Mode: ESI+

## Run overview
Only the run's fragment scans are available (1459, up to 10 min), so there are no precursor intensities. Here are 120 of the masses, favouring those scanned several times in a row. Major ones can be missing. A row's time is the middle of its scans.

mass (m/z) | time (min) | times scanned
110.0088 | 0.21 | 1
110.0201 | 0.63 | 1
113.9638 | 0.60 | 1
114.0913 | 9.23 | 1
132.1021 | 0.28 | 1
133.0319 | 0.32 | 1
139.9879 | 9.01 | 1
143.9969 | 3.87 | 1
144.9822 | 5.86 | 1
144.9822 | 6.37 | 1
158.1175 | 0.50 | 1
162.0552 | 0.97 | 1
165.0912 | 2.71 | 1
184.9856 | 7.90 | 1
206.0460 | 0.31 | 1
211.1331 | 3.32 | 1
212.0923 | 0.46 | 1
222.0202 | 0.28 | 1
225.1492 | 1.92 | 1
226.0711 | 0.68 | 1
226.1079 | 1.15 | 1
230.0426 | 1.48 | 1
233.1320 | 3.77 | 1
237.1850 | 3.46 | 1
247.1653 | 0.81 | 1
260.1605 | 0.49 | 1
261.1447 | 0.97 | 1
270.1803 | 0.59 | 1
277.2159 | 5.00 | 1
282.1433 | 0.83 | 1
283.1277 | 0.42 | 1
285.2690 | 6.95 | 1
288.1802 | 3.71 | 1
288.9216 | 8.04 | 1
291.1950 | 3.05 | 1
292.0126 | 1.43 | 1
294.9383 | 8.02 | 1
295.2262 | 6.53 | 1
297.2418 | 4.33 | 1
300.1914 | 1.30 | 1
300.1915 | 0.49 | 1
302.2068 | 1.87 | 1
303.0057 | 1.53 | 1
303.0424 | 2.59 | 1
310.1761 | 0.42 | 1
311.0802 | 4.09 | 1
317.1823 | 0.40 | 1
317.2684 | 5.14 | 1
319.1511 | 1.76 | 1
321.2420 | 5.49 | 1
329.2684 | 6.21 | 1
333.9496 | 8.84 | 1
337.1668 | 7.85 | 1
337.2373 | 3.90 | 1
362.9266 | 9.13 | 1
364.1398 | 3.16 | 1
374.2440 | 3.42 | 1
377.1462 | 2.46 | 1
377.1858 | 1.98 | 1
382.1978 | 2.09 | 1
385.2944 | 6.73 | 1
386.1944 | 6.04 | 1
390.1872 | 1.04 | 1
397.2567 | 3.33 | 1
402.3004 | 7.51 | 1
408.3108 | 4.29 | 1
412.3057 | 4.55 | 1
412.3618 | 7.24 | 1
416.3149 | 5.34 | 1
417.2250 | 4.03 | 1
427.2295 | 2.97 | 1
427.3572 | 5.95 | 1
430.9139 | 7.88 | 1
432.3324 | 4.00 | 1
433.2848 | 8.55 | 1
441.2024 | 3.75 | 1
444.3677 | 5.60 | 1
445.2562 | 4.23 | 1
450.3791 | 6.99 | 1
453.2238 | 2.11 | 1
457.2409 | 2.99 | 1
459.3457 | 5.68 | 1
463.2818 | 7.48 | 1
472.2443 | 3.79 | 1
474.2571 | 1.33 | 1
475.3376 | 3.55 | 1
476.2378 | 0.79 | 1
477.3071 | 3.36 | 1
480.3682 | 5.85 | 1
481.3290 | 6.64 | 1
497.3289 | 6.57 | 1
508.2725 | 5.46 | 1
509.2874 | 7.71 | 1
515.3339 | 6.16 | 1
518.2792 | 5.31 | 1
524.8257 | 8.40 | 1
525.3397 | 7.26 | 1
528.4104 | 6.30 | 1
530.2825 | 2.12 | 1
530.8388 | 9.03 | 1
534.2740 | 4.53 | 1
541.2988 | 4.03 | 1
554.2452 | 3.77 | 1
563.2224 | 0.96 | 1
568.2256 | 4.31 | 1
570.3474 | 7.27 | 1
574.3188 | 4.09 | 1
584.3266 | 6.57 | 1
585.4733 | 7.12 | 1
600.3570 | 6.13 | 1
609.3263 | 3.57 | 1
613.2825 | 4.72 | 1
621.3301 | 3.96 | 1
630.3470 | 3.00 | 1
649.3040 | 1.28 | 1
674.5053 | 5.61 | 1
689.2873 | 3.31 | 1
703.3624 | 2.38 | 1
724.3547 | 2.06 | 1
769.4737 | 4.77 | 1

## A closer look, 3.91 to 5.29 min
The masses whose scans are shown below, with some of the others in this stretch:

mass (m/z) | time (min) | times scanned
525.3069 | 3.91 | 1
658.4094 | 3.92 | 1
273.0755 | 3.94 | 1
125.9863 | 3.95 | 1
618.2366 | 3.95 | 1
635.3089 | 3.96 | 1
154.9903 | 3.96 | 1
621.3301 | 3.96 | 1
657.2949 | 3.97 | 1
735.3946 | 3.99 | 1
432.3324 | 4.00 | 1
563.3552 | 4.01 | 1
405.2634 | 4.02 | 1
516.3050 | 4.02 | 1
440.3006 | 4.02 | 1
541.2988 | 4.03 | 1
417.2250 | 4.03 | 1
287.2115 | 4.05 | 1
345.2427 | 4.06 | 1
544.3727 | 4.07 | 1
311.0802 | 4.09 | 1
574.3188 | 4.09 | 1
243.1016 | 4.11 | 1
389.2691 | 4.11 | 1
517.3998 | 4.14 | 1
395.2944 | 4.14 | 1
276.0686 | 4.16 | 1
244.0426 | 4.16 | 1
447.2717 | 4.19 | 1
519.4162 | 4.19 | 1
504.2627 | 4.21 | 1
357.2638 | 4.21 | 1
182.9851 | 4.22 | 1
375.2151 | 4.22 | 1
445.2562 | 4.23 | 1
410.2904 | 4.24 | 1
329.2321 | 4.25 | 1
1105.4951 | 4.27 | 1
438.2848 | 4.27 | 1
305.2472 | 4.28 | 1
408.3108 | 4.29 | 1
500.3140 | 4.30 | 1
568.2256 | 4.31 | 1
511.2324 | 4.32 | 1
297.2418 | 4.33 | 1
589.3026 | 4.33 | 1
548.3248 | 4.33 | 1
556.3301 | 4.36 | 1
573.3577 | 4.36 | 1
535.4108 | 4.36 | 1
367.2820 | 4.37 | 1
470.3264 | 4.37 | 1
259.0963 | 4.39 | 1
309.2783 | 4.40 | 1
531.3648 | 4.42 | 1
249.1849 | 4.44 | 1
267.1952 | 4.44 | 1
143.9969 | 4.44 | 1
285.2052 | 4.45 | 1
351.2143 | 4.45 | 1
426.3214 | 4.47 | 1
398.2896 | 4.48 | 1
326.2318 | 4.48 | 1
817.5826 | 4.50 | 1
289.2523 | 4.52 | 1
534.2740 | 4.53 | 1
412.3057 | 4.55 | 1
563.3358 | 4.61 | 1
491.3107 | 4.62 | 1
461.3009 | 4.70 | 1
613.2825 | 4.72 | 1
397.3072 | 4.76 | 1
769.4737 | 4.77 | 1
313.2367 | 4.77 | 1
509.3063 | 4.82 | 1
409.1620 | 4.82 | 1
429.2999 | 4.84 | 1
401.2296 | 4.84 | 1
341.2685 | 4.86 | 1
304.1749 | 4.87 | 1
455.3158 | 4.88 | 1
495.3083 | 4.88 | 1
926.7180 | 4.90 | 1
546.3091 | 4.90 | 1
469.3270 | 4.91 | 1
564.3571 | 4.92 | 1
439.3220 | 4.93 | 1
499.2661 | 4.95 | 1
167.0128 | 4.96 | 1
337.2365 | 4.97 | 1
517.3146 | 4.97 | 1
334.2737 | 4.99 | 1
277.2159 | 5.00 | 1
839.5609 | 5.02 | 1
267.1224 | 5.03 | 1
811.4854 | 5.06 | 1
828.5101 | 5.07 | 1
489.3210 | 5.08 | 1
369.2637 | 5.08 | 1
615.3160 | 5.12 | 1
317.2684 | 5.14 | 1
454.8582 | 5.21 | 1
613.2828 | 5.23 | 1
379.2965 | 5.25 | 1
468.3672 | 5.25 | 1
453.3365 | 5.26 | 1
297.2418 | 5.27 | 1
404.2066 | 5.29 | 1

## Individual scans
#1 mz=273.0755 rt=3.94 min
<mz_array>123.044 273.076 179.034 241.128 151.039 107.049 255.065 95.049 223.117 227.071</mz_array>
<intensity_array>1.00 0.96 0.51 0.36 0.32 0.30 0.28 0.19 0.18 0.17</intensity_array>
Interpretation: Tentatively BIDD:ER0071, O=C1c2c(O)cc(O)cc2OCC1c1ccc(O)cc1 (C15H12O5, [M+H]+). Class: Isoflavonoids.
Chance of each structure for C15H12O5 [M+H]+: 51% BIDD:ER0071, O=C1c2c(O)cc(O)cc2OCC1c1ccc(O)cc1; 18% 6-Hydroxydihydrodaidzein, O=C1c2cc(O)c(O)cc2OCC1c1ccc(O)cc1; 5% 8-Hydroxydihydrodaidzein, O=C1c2ccc(O)c(O)c2OCC1c1ccc(O)cc1; 4% 7,8-dihydroxy-3-(4-hydroxyphenyl)-3,4-dihydrochromen-2-one, O=C1Oc2c(ccc(O)c2O)CC1c1ccc(O)cc1; 22% something else
Peak formulas, by exact mass: 95.049 C6H7O+ (C9H6O4 lost); 107.049 C7H7O+ (C8H6O4 lost); 123.044 C7H7O2+ (C8H6O3 lost); 151.039 C8H7O3+ (C7H6O2 lost); 179.034 C9H7O4+ (C6H6O lost); 227.071 C14H11O3+ (CH2O2 lost); 255.065 C15H11O4+ (H2O lost); 273.076 C15H13O5+ (precursor)

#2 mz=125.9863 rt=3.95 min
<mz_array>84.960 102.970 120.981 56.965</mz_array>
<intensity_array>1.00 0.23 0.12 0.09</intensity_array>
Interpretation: Probably not a sample metabolite as such: calcium adduct ion, CaC3H4NO2+.

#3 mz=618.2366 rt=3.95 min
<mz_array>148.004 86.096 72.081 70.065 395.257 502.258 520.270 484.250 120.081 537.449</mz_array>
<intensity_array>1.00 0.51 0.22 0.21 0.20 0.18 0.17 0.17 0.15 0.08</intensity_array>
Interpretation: Ion C26H45NNaO10S2+, likely [M+Na]+ of C26H45NO10S2; structure open. Class: Steroids and steroid derivatives.
Chance of each structure for C26H45NO10S2 [M+Na]+: 10% CC(CCC(=O)NCCS(=O)(=O)O)C1CCC2C3C(OS(=O)(=O)O)CC4CC(O)CCC4(C)C3CC(O)C12C; 9% 3-Sulfocholyltaurine, CC(CCC(=O)NCCS(=O)(=O)O)C1CCC2C3C(O)CC4CC(OS(=O)(=O)O)CCC4(C)C3CC(O)C12C; 6% CC(CCC(=O)NCCS(=O)(=O)O)C1CCC2C3C(OS(=O)(=O)O)C(O)C4CC(O)CCC4(C)C3CCC12C; 75% something else
Peak formulas, by exact mass: 70.065 C4H8N+; 72.081 C4H10N+; 86.096 C5H12N+; 120.081 C8H10N+; 520.270 C26H43NNaO6S+ (H2O4S lost)

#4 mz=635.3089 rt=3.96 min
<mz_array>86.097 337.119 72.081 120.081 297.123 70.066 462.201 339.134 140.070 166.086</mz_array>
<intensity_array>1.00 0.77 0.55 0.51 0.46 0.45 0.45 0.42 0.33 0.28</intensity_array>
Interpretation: Ion C34H43N4O8+, likely [M+H]+ of C34H42N4O8; structure open. Class: Tetrapyrroles and derivatives. A better scan would help confirm this.
Chance of each structure for C34H42N4O8 [M+H]+: 10% CCC1=C(C)C(Cc2[nH]c(C3c4[nH]c(CC5NC(=O)C(C)=C5CCO)c(C)c4C(=O)C3C(=O)OC)c(CCC(=O)O)c2C)NC1=O (in silico); 90% something else
Peak formulas, by exact mass: 70.066 C4H8N+; 72.081 C4H10N+; 86.097 C5H12N+; 120.081 C8H10N+; 140.070 C7H10NO2+; 166.086 C9H12NO2+; 297.123 C17H17N2O3+; 337.119 C19H17N2O4+; 339.134 C19H19N2O4+

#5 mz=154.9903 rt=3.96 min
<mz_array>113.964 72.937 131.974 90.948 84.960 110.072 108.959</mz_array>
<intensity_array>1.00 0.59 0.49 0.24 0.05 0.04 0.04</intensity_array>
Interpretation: Reads as inorganic or metal-containing ion.

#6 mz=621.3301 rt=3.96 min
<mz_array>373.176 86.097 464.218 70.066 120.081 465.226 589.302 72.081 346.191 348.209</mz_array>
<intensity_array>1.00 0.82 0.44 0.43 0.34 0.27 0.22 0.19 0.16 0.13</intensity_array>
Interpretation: Ion C34H45N4O7+, likely [M+H]+ of C34H44N4O7; structure open. Class: Tetrapyrroles and derivatives.
Chance of each structure for C34H44N4O7 [M+H]+: 11% CCC1=C(C)C(Cc2[nH]c(C=C3N=C(C=C4NC(=O)C(C)C4C(C)OC)C(C)=C3CCC(=O)O)c(CCC(=O)O)c2C)NC1=O (in silico); 89% something else
Peak formulas, by exact mass: 70.066 C4H8N+; 72.081 C4H10N+; 86.097 C5H12N+; 120.081 C8H10N+; 346.191 C22H24N3O+; 373.176 C20H25N2O5+; 464.218 C26H30N3O5+ (C8H15NO2 lost); 589.302 C33H41N4O6+ (CH4O lost)

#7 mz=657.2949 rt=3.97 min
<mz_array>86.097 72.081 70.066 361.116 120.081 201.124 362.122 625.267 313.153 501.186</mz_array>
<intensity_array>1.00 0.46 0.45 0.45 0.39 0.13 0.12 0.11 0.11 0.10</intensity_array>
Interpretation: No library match. Formula: undetermined. Precursor loses CH4O to 625.267. Small ions: 120.081 C8H10N+, 86.097 C5H12N+, 72.081 C4H10N+, 70.066 C4H8N+. Often a marker: 120.081 (phenylalanine immonium), 86.097 (leucine or isoleucine immonium), 70.066 (proline immonium); isomers are possible.

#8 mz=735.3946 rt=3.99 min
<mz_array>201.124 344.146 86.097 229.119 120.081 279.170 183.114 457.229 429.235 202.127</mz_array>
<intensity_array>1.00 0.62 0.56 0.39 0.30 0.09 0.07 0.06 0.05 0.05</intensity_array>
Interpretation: Ion C35H55N6O11+, likely [M+H]+ of C35H54N6O11; structure open. Class: Polypeptides.
Peak formulas, by exact mass: 86.097 C5H12N+; 120.081 C8H10N+; 183.114 C9H15N2O2+; 201.124 C9H17N2O3+; 279.170 C15H23N2O3+; 344.146 C14H22N3O7+; 457.229 C20H33N4O8+

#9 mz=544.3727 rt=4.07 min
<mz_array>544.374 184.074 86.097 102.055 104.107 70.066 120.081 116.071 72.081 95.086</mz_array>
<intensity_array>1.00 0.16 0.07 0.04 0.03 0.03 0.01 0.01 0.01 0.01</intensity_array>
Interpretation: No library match. Candidate ion formulas, none certain: C27H56NNaO6P+, score 0.09. Small ions: 120.081 C8H10N+, 116.071 C5H10NO2+, 104.107 C5H14NO+, 102.055 C4H8NO2+, 95.086 C7H11+, 86.097 C5H12N+, 72.081 C4H10N+, 70.066 C4H8N+. Often a marker: 104.107 (choline), 70.066 (proline immonium); isomers are possible.

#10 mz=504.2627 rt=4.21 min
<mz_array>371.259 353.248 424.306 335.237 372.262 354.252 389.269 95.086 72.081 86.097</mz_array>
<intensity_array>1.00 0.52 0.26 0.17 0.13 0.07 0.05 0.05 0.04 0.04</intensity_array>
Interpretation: Best ion formula, uncertain: C24H42NO8S+.

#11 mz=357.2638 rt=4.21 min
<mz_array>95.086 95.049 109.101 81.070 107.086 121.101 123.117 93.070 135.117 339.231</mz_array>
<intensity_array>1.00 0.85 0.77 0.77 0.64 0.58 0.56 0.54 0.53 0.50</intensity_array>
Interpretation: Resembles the [M+H]+ spectrum of FA 18:1;O2 (m/z 315.2530); the precursor differs by +C2H2O. 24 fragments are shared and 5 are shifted. Formula C20H36O5, [M+H]+. The link is tentative.
Peak formulas, by exact mass: 81.070 C6H9+; 93.070 C7H9+; 95.086 C7H11+; 107.086 C8H11+; 109.101 C8H13+; 121.101 C9H13+; 123.117 C9H15+; 135.117 C10H15+

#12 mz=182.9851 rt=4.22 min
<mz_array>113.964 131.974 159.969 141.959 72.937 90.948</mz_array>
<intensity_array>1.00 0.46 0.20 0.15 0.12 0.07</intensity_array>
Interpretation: Reads as inorganic or metal-containing ion.

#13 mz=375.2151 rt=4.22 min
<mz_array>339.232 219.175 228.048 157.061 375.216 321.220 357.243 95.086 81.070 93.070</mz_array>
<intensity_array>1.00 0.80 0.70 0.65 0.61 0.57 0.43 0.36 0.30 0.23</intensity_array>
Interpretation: Ion C20H32NaO5+, likely [M+Na]+ of C20H32O5; structure open. A better scan would help confirm this.
Chance of each structure for C20H32O5 [M+Na]+: 24% PGI2, CCCCCC(O)C=CC1C(O)CC2OC(=CCCCC(=O)O)CC21; 6% Prostaglandin E2, CCCCCC(O)C=CC1C(O)CC(=O)C1CC=CCCCC(=O)O; 5% PGD2 (LMFA03010004), CCCCCC(O)C=CC1C(=O)CC(O)C1CC=CCCCC(=O)O; 3% Prostaglandin H2, CCCCCC(O)C=CC1C2CC(OO2)C1CC=CCCCC(=O)O; 62% something else
Peak formulas, by exact mass: 81.070 C6H9+; 93.070 C7H9+; 95.086 C7H11+; 219.175 C15H23O+ (C5H9NaO4 lost); 375.216 C20H32NaO5+ (precursor)

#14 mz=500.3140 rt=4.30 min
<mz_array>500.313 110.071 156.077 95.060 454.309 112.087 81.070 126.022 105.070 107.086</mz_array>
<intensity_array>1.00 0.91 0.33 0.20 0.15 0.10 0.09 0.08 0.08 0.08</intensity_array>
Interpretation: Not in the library, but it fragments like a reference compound (CC(CCC(=O)O)C1CCC2C3C(O)CC4CC(NC(Cc5cnc[nH]5)C(=O)O)CCC4(C)C3CCC12C) offset by -30.0470 = -C2H6. (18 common, 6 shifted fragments) So [M+H]+ of C28H41N3O5. The link is tentative.
Peak formulas, by exact mass: 81.070 C6H9+; 95.060 C5H7N2+; 105.070 C8H9+; 107.086 C8H11+; 110.071 C5H8N3+; 112.087 C5H10N3+; 156.077 C6H10N3O2+; 454.309 C27H40N3O3+ (CH2O2 lost); 500.313 C28H42N3O5+ (precursor)

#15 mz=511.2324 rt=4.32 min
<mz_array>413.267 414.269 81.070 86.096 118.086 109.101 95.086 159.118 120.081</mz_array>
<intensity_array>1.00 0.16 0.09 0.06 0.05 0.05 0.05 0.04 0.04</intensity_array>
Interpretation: Ion C24H40NaO8S+, likely [M+Na]+ of C24H40O8S; structure open. Class: Steroids and steroid derivatives.
Peak formulas, by exact mass: 81.070 C6H9+; 95.086 C7H11+; 109.101 C8H13+; 159.118 C12H15+; 413.267 C24H38NaO4+ (H2O4S lost)

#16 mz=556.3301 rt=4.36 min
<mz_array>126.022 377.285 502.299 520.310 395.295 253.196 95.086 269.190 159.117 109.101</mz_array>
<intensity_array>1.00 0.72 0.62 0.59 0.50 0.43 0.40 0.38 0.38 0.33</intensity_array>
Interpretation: Ion C29H50NO7S+, likely [M+H]+ of C29H49NO7S; structure open. Class: Steroids and steroid derivatives.
Peak formulas, by exact mass: 95.086 C7H11+; 109.101 C8H13+; 126.022 C2H8NO3S+; 159.117 C12H15+; 253.196 C19H25+; 269.190 C19H25O+; 377.285 C27H37O+; 395.295 C27H39O2+; 502.299 C29H44NO4S+ (3 H2O lost); 520.310 C29H46NO5S+ (2 H2O lost)

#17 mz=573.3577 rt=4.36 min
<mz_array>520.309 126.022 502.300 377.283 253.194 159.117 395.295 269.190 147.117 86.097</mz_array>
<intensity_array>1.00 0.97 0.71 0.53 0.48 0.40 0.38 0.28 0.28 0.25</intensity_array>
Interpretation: Comes out with scan 16, and together they fit one molecule, C29H49NO7S, as [M+H]+ there and [M+NH4]+ here. So this ion is probably C29H53N2O7S+.
Peak formulas, by exact mass: 86.097 C5H12N+; 126.022 C2H8NO3S+; 147.117 C11H15+; 159.117 C12H15+; 253.194 C19H25+; 269.190 C19H25O+; 502.300 C29H44NO4S+; 520.309 C29H46NO5S+ (2 H2O + NH3 lost)

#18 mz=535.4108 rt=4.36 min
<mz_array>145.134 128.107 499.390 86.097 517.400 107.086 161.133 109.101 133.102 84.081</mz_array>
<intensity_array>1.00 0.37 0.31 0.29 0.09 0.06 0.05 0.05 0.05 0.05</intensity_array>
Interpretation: Ion C31H55N2O5+, likely [M+H]+ of C31H54N2O5; structure open.
Chance of each structure for C31H54N2O5 [M+H]+: 20% CC(=O)NCCCCCNC(=O)CCC(C)C1CCC2C3C(O)C(O)C4CC(O)CCC4(C)C3CCC12C (in silico); 80% something else
Peak formulas, by exact mass: 84.081 C5H10N+; 86.097 C5H12N+; 107.086 C8H11+; 109.101 C8H13+; 128.107 C7H14NO+; 133.102 C10H13+; 145.134 C7H17N2O+; 161.133 C12H17+; 499.390 C31H51N2O3+ (2 H2O lost); 517.400 C31H53N2O4+ (H2O lost)

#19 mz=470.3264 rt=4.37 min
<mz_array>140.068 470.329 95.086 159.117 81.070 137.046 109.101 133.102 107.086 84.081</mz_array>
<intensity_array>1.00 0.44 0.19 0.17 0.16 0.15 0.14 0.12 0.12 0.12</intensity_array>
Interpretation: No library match. Formula: undetermined. Small ions: 159.117 C12H15+, 133.102 C10H13+, 109.101 C8H13+, 107.086 C8H11+, 95.086 C7H11+, 84.081 C5H10N+, 81.070 C6H9+.

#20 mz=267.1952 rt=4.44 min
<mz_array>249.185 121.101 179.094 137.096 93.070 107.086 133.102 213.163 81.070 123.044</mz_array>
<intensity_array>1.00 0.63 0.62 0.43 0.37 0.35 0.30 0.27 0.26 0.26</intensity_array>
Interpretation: Composition C16H27O3+; not identified further.
Peak formulas, by exact mass: 81.070 C6H9+ (C10H18O3 lost); 93.070 C7H9+ (C9H18O3 lost); 107.086 C8H11+ (C8H16O3 lost); 121.101 C9H13+ (C7H14O3 lost); 123.044 C7H7O2+ (C9H20O lost); 133.102 C10H13+ (C6H14O3 lost); 137.096 C9H13O+ (C7H14O2 lost); 213.163 C16H21+ (3 H2O lost); 249.185 C16H25O2+ (H2O lost)

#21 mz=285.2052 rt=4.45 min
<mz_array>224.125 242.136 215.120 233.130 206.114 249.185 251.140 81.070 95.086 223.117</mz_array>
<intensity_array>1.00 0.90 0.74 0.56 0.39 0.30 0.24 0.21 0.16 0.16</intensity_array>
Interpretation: Best ion formula, uncertain: C16H29O4+. Much of the strong signal is not assigned to this ion.

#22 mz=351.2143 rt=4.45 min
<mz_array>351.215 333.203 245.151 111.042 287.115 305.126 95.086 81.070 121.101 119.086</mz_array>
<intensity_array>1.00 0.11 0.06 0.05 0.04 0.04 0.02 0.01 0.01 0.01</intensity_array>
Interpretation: Ion C18H32NaO5+, likely [M+Na]+ of C18H32O5; structure open.
Peak formulas, by exact mass: 81.070 C6H9+; 95.086 C7H11+; 111.042 C4H8NaO2+; 119.086 C9H11+; 121.101 C9H13+; 245.151 C14H22NaO2+ (C4H10O3 lost); 333.203 C18H30NaO4+ (H2O lost); 351.215 C18H32NaO5+ (precursor)

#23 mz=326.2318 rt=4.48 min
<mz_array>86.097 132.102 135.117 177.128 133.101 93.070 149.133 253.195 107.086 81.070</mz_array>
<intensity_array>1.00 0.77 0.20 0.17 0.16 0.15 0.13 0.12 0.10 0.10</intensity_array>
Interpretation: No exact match. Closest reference: JA-L-Ile, CCC=CCC1C(=O)CCC1CC(=O)NC(C(=O)O)C(C)CC ([M+H]+ 324.2169), shifted by +2.0157 (+H2). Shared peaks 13, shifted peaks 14. Ion C18H32NO4+, neutral C18H31NO4. The link is tentative.
Peak formulas, by exact mass: 81.070 C6H9+; 86.097 C5H12N+; 93.070 C7H9+; 107.086 C8H11+; 132.102 C6H14NO2+ (C12H18O2 lost); 133.101 C10H13+ (C8H19NO4 lost); 135.117 C10H15+ (C8H17NO4 lost); 149.133 C11H17+ (C7H15NO4 lost); 177.128 C12H17O+ (C6H15NO3 lost)

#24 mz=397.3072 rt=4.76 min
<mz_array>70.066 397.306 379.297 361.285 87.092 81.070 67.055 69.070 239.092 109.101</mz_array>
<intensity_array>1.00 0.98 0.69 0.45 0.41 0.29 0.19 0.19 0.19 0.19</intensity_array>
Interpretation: Best ion formula, uncertain: C22H41N2O4+.
Peak formulas, by exact mass: 67.055 C5H7+; 69.070 C5H9+; 70.066 C4H8N+; 81.070 C6H9+; 87.092 C4H11N2+; 109.101 C8H13+; 361.285 C22H37N2O2+ (2 H2O lost); 379.297 C22H39N2O3+ (H2O lost); 397.306 C22H41N2O4+ (precursor)

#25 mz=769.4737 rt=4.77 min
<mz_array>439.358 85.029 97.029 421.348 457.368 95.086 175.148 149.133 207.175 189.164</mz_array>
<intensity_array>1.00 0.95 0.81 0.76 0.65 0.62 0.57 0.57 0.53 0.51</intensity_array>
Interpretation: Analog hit: Cauloside C | CC1(C)CCC2(C(=O)O)CCC3(C)C(=CCC4C5(C)CCC(OC6OCC(O)C(O)C6OC6OC(CO)C(O)C(O)C6O)C(C)(CO)C5CCC43C)C2C1 | [M+H]+ | delta +2.0157 | +H2. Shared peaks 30, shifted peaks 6. Formula C41H68O13, [M+H]+. The scaffold is a hypothesis.
Peak formulas, by exact mass: 85.029 C4H5O2+; 95.086 C7H11+; 97.029 C5H5O2+; 149.133 C11H17+; 175.148 C13H19+; 189.164 C14H21+; 207.175 C14H23O+; 439.358 C30H47O2+; 457.368 C30H49O3+

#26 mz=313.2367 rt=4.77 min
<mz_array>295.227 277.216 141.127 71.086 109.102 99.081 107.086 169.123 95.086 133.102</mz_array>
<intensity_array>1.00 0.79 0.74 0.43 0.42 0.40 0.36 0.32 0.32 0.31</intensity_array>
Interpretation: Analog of FA 18:2;O; mass difference +15.9949, +O. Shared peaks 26, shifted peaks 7. Ion C18H33O4+, neutral C18H32O4. The formula is firmer than the structure.
Peak formulas, by exact mass: 71.086 C5H11+; 95.086 C7H11+; 99.081 C6H11O+; 107.086 C8H11+; 109.102 C8H13+; 133.102 C10H13+; 169.123 C10H17O2+ (C8H16O2 lost); 277.216 C18H29O2+ (2 H2O lost); 295.227 C18H31O3+ (H2O lost)

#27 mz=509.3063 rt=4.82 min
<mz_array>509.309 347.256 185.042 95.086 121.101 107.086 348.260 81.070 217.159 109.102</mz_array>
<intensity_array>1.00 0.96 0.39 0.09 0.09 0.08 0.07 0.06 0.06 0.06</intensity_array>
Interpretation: Ion C26H46NaO8+, likely [M+Na]+ of C26H46O8; structure open.
Peak formulas, by exact mass: 81.070 C6H9+; 95.086 C7H11+; 107.086 C8H11+; 109.102 C8H13+; 121.101 C9H13+; 185.042 C6H10NaO5+; 217.159 C15H21O+; 347.256 C20H36NaO3+ (C6H10O5 lost); 509.309 C26H46NaO8+ (precursor)

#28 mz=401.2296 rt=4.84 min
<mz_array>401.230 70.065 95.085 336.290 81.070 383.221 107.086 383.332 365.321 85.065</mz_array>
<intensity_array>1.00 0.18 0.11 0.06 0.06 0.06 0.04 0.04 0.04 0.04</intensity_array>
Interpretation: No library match. Formula: undetermined. Precursor loses H2O to 383.221. Small ions: 107.086 C8H11+, 95.085 C7H11+, 81.070 C6H9+, 70.065 C4H8N+. Often a marker: 70.065 (proline immonium); isomers are possible.

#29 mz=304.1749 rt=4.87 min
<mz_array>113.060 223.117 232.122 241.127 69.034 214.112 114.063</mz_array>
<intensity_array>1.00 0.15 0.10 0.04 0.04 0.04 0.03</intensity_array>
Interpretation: [M+NH4]+ of C14H22O6, probably C=C(C)C(=O)OCCOCCOCCOC(=O)C(=C)C.
Chance of each structure for C14H22O6 [M+NH4]+: 71% C=C(C)C(=O)OCCOCCOCCOC(=O)C(=C)C; 29% something else
Peak formulas, by exact mass: 69.034 C4H5O+ (piece *C(=O)C(=C)C); 113.060 C6H9O2+ (piece *CCOC(=O)C(=C)C); 223.117 C9H19O6+ (C5H7N lost)

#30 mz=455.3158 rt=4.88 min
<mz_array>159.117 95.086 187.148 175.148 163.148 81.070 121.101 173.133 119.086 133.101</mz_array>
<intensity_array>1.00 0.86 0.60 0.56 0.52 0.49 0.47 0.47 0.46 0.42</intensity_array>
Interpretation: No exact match. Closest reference: Asiatic Acid, CC1CCC2(C(=O)O)CCC3(C)C(=CCC4C5(C)CC(O)C(O)C(C)(CO)C5CCC43C)C2C1C ([M+H-H2O]+ 471.3469), shifted by -16.0313 (-CH4). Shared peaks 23, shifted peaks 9. That gives C29H43O4+. The link is tentative.
Peak formulas, by exact mass: 81.070 C6H9+; 95.086 C7H11+; 119.086 C9H11+; 121.101 C9H13+; 133.101 C10H13+; 159.117 C12H15+; 163.148 C12H19+; 173.133 C13H17+; 175.148 C13H19+; 187.148 C14H19+

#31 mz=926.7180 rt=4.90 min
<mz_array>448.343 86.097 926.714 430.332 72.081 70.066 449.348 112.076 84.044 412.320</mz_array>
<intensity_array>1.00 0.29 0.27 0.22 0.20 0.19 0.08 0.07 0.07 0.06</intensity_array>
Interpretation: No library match. Formula: undetermined. Small ions: 86.097 C5H12N+, 84.044 C4H6NO+, 72.081 C4H10N+, 70.066 C4H8N+. Often a marker: 86.097 (leucine or isoleucine immonium), 70.066 (proline immonium); isomers are possible.

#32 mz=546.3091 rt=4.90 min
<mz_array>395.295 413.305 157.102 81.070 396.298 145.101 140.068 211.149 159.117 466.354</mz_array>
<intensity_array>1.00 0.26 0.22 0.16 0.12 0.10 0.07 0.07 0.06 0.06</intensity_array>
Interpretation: Ion C27H48NO8S+, likely [M+NH4]+ of C27H44O8S; structure open.

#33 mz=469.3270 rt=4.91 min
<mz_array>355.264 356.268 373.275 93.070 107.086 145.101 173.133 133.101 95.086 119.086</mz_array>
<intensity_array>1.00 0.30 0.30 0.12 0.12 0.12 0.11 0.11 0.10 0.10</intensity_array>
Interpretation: Ion C25H45N2O6+, likely [M+NH4]+ of C25H41NO6; structure open.
Chance of each structure for C25H41NO6 [M+NH4]+: 22% CC(CCC(=O)O)C1CCC2C3C(O)CC4CC(OC(N)=O)CCC4(C)C3CC(O)C12C (in silico); 78% something else
Peak formulas, by exact mass: 93.070 C7H9+; 95.086 C7H11+; 107.086 C8H11+; 119.086 C9H11+; 133.101 C10H13+; 145.101 C11H13+; 173.133 C13H17+; 355.264 C24H35O2+; 373.275 C24H37O3+

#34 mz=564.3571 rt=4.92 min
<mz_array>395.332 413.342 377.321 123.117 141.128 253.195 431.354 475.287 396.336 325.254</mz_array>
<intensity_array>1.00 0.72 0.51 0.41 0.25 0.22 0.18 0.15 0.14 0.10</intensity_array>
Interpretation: Ion C28H54NO8S+, likely [M+NH4]+ of C28H50O8S; structure open.

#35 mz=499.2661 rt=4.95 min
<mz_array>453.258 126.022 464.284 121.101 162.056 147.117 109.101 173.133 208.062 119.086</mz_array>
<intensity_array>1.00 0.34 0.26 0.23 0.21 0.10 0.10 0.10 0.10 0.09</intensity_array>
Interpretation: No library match. Candidate ion formulas, none certain: C24H39N2O9+, score 0.67. Assuming C24H39N2O9+: fragment formulas: 453.258 C23H37N2O7+, 208.062 C10H10NO4+, 173.133 C13H17+, 162.056 C9H8NO2+, 147.117 C11H15+, 121.101 C9H13+, 119.086 C9H11+, 109.101 C8H13+.

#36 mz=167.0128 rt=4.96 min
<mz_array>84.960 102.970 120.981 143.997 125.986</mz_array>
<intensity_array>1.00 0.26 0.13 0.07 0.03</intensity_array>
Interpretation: Reads as inorganic or metal-containing ion.

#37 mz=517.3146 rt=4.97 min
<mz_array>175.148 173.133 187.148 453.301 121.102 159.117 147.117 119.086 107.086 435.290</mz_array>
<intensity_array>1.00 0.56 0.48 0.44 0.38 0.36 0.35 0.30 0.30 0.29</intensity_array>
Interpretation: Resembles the [M+H]+ spectrum of ilexgeninA (CC1CCC2(C(=O)O)CCC3(C)C(=CCC4C5(C)CCC(O)C(C)(C(=O)O)C5CCC43C)C2C1(C)O, m/z 503.3367); the precursor differs by +O -H2. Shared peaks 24, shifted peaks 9. So [M+H]+ of C30H44O7. Probably CH2 oxidized to a carbonyl; the site is not known. The link is tentative.
Peak formulas, by exact mass: 107.086 C8H11+; 119.086 C9H11+; 121.102 C9H13+; 147.117 C11H15+; 159.117 C12H15+; 173.133 C13H17+; 175.148 C13H19+; 187.148 C14H19+; 435.290 C29H39O3+; 453.301 C29H41O4+ (CH2O2 + H2O lost)

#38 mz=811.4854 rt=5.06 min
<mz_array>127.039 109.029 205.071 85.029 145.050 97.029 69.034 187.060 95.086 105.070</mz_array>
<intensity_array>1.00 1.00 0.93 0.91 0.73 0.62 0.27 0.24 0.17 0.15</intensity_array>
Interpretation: Ion C43H71O14+, likely [M+H]+ of C43H70O14; structure open. Class: Prenol lipids.
Peak formulas, by exact mass: 69.034 C4H5O+; 85.029 C4H5O2+; 95.086 C7H11+; 97.029 C5H5O2+; 105.070 C8H9+; 109.029 C6H5O2+; 127.039 C6H7O3+; 145.050 C6H9O4+; 187.060 C8H11O5+; 205.071 C8H13O6+

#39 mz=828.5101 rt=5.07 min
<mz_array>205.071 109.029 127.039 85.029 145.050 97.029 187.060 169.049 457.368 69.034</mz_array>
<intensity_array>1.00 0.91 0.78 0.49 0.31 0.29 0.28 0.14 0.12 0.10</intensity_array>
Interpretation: Comes out with scan 38, and the two masses fit one molecule, C43H70O14, as [M+H]+ there and [M+NH4]+ here. That would make the ion C43H74NO14+.
Peak formulas, by exact mass: 69.034 C4H5O+; 85.029 C4H5O2+; 97.029 C5H5O2+; 109.029 C6H5O2+; 127.039 C6H7O3+; 145.050 C6H9O4+; 169.049 C8H9O4+; 187.060 C8H11O5+; 205.071 C8H13O6+; 457.368 C30H49O3+

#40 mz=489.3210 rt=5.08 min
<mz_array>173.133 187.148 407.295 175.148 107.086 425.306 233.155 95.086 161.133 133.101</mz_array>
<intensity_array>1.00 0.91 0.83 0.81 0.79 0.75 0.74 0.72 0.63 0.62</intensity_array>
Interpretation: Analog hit: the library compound | CC1CCC2(C(=O)O)CCC3(C)C(=CCC4C5(C)C(O)C(O)C(O)C(C)(C)C5CCC43C)C2C1(C)O | [M+H]+ | delta -16.0313 | -CH4. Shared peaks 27, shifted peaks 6. That gives C29H44O6 ([M+H]+). The formula is firmer than the structure.
Peak formulas, by exact mass: 95.086 C7H11+; 107.086 C8H11+; 133.101 C10H13+; 161.133 C12H17+; 173.133 C13H17+; 175.148 C13H19+; 187.148 C14H19+; 407.295 C28H39O2+; 425.306 C28H41O3+ (CH2O2 + H2O lost)

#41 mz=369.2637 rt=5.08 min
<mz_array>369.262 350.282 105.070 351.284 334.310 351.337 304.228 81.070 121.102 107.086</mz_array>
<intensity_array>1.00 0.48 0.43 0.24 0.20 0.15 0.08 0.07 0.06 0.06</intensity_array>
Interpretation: Best ion formula, uncertain: C19H38NaO5+. This ion alone may not settle the call.

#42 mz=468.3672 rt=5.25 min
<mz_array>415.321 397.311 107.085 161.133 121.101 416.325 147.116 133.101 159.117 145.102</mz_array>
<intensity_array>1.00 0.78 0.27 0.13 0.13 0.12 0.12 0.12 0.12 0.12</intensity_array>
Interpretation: Level 3: C27H46O5 | [M+NH4]+ | trihydroxycholestanoic acid or isomer | CC(CCCC(C)C1CCC2C3C(O)CC4CC(O)CCC4(C)C3CC(O)C12C)C(=O)O.
Peak formulas, by exact mass: 107.085 C8H11+; 121.101 C9H13+; 133.101 C10H13+; 145.102 C11H13+; 147.116 C11H15+; 159.117 C12H15+; 161.133 C12H17+; 397.311 C27H41O2+; 415.321 C27H43O3+ (2 H2O + NH3 lost)

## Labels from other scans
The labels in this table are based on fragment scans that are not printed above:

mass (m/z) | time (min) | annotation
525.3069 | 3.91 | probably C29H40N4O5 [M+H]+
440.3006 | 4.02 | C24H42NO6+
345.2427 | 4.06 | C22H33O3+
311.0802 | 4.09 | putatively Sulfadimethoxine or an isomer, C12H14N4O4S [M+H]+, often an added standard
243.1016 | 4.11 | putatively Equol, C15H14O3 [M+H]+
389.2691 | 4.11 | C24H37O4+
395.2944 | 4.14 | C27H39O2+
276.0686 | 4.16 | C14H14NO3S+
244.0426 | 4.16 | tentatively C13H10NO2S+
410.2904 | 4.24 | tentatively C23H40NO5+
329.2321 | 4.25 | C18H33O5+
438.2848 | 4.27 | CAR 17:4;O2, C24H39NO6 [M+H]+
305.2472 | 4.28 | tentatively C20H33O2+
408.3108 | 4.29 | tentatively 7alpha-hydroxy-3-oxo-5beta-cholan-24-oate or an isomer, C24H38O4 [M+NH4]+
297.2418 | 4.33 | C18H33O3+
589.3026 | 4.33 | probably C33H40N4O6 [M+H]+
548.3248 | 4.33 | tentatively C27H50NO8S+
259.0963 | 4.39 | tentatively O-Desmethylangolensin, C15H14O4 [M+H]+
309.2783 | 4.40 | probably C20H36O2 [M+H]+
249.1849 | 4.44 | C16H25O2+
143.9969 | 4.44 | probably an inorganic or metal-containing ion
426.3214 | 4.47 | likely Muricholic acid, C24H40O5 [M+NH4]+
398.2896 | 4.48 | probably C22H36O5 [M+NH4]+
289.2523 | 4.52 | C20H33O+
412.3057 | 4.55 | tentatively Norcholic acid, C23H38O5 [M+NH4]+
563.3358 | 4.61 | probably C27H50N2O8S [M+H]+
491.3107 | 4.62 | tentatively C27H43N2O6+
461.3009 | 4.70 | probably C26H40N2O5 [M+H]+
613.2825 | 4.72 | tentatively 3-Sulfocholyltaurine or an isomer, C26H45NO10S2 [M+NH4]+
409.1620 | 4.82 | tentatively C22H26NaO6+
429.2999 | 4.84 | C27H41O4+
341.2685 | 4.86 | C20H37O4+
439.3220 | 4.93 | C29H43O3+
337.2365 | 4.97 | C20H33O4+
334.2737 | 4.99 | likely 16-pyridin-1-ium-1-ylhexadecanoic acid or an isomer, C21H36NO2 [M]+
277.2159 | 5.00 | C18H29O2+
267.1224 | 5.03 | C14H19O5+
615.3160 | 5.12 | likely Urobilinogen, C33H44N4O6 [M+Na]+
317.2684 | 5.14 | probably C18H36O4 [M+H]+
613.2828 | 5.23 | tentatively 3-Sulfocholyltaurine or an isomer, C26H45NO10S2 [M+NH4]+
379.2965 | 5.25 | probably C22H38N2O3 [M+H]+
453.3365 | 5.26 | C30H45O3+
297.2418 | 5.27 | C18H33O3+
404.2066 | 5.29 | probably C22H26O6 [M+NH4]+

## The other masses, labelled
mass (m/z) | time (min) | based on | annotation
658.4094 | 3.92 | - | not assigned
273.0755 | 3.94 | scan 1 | tentatively BIDD:ER0071, C15H12O5 [M+H]+
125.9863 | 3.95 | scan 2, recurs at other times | probably a calcium adduct ion (perhaps background, or a peak's tail)
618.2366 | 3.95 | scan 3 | probably C26H45NO10S2 [M+Na]+
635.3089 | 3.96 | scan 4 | probably C34H42N4O8 [M+H]+
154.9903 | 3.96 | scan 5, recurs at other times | probably an inorganic or metal-containing ion (perhaps background, or a peak's tail)
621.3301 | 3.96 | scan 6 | probably C34H44N4O7 [M+H]+
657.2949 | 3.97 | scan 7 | not assigned
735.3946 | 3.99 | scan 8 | probably C35H54N6O11 [M+H]+
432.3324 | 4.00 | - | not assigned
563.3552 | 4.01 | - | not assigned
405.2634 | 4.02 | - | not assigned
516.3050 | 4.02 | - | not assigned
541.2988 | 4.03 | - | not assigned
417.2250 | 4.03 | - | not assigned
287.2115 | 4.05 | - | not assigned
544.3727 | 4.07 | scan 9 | not assigned
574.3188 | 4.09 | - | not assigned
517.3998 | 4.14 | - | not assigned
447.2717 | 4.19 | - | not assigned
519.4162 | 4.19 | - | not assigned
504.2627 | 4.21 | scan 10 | tentatively C24H42NO8S+
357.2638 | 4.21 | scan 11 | probably C20H36O5 [M+H]+
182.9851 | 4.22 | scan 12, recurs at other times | probably an inorganic or metal-containing ion (perhaps background, or a peak's tail)
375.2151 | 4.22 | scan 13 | probably C20H32O5 [M+Na]+
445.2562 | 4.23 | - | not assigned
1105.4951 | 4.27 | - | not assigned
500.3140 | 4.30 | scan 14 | probably C28H41N3O5 [M+H]+
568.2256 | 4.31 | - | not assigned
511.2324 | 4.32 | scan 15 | probably C24H40O8S [M+Na]+
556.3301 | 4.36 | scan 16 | probably C29H49NO7S [M+H]+
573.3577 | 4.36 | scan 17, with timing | probably [M+NH4]+ of the molecule that gives 556.3301 (C29H49NO7S)
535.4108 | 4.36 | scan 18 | probably C31H54N2O5 [M+H]+
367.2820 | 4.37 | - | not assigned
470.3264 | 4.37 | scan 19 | not assigned
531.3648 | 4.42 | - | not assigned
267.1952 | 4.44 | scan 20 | C16H27O3+
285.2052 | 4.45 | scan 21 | tentatively C16H29O4+ (the spectrum may be mixed)
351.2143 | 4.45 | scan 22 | probably C18H32O5 [M+Na]+
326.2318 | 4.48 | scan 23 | probably C18H31NO4 [M+H]+
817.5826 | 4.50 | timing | probably [2M+H]+ of the molecule that gives 426.3214 (likely Muricholic acid)
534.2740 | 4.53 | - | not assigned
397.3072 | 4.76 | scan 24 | tentatively C22H41N2O4+
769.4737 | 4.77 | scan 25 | probably C41H68O13 [M+H]+
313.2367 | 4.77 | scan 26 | C18H33O4+
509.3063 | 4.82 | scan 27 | probably C26H46O8 [M+Na]+
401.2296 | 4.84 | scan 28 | not assigned
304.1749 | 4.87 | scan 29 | likely C=C(C)C(=O)OCCOCCOCCOC(=O)C(=C)C, C14H22O6 [M+NH4]+, usually a lab contaminant
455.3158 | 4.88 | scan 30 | C29H43O4+
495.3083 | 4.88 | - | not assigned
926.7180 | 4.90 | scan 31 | not assigned
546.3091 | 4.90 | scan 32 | probably C27H44O8S [M+NH4]+
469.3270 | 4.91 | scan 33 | probably C25H41NO6 [M+NH4]+
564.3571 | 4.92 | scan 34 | probably C28H50O8S [M+NH4]+
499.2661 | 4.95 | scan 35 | not assigned
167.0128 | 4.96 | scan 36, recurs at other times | probably an inorganic or metal-containing ion (perhaps background, or a peak's tail)
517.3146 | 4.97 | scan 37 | probably C30H44O7 [M+H]+
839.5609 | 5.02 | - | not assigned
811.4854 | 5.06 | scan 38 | probably C43H70O14 [M+H]+
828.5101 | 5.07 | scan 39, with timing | probably [M+NH4]+ of the molecule that gives 811.4854 (C43H70O14)
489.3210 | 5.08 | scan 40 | probably C29H44O6 [M+H]+
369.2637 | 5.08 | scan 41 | tentatively C19H38NaO5+
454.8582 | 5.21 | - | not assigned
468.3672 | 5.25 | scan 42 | tentatively trihydroxycholestanoic acid or an isomer, C27H46O5 [M+NH4]+

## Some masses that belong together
- At 4.36 min, 2 masses probably come from one molecule, C29H49NO7S: 556.3301 [M+H]+ and 573.3577 [M+NH4]+.
- At 4.47 min, 2 masses probably come from one molecule, likely Muricholic acid (C24H40O5): 426.3214 [M+NH4]+ and 817.5826 [2M+H]+.
- At 5.06 min, 2 masses probably come from one molecule, C43H70O14: 811.4854 [M+H]+ and 828.5101 [M+NH4]+.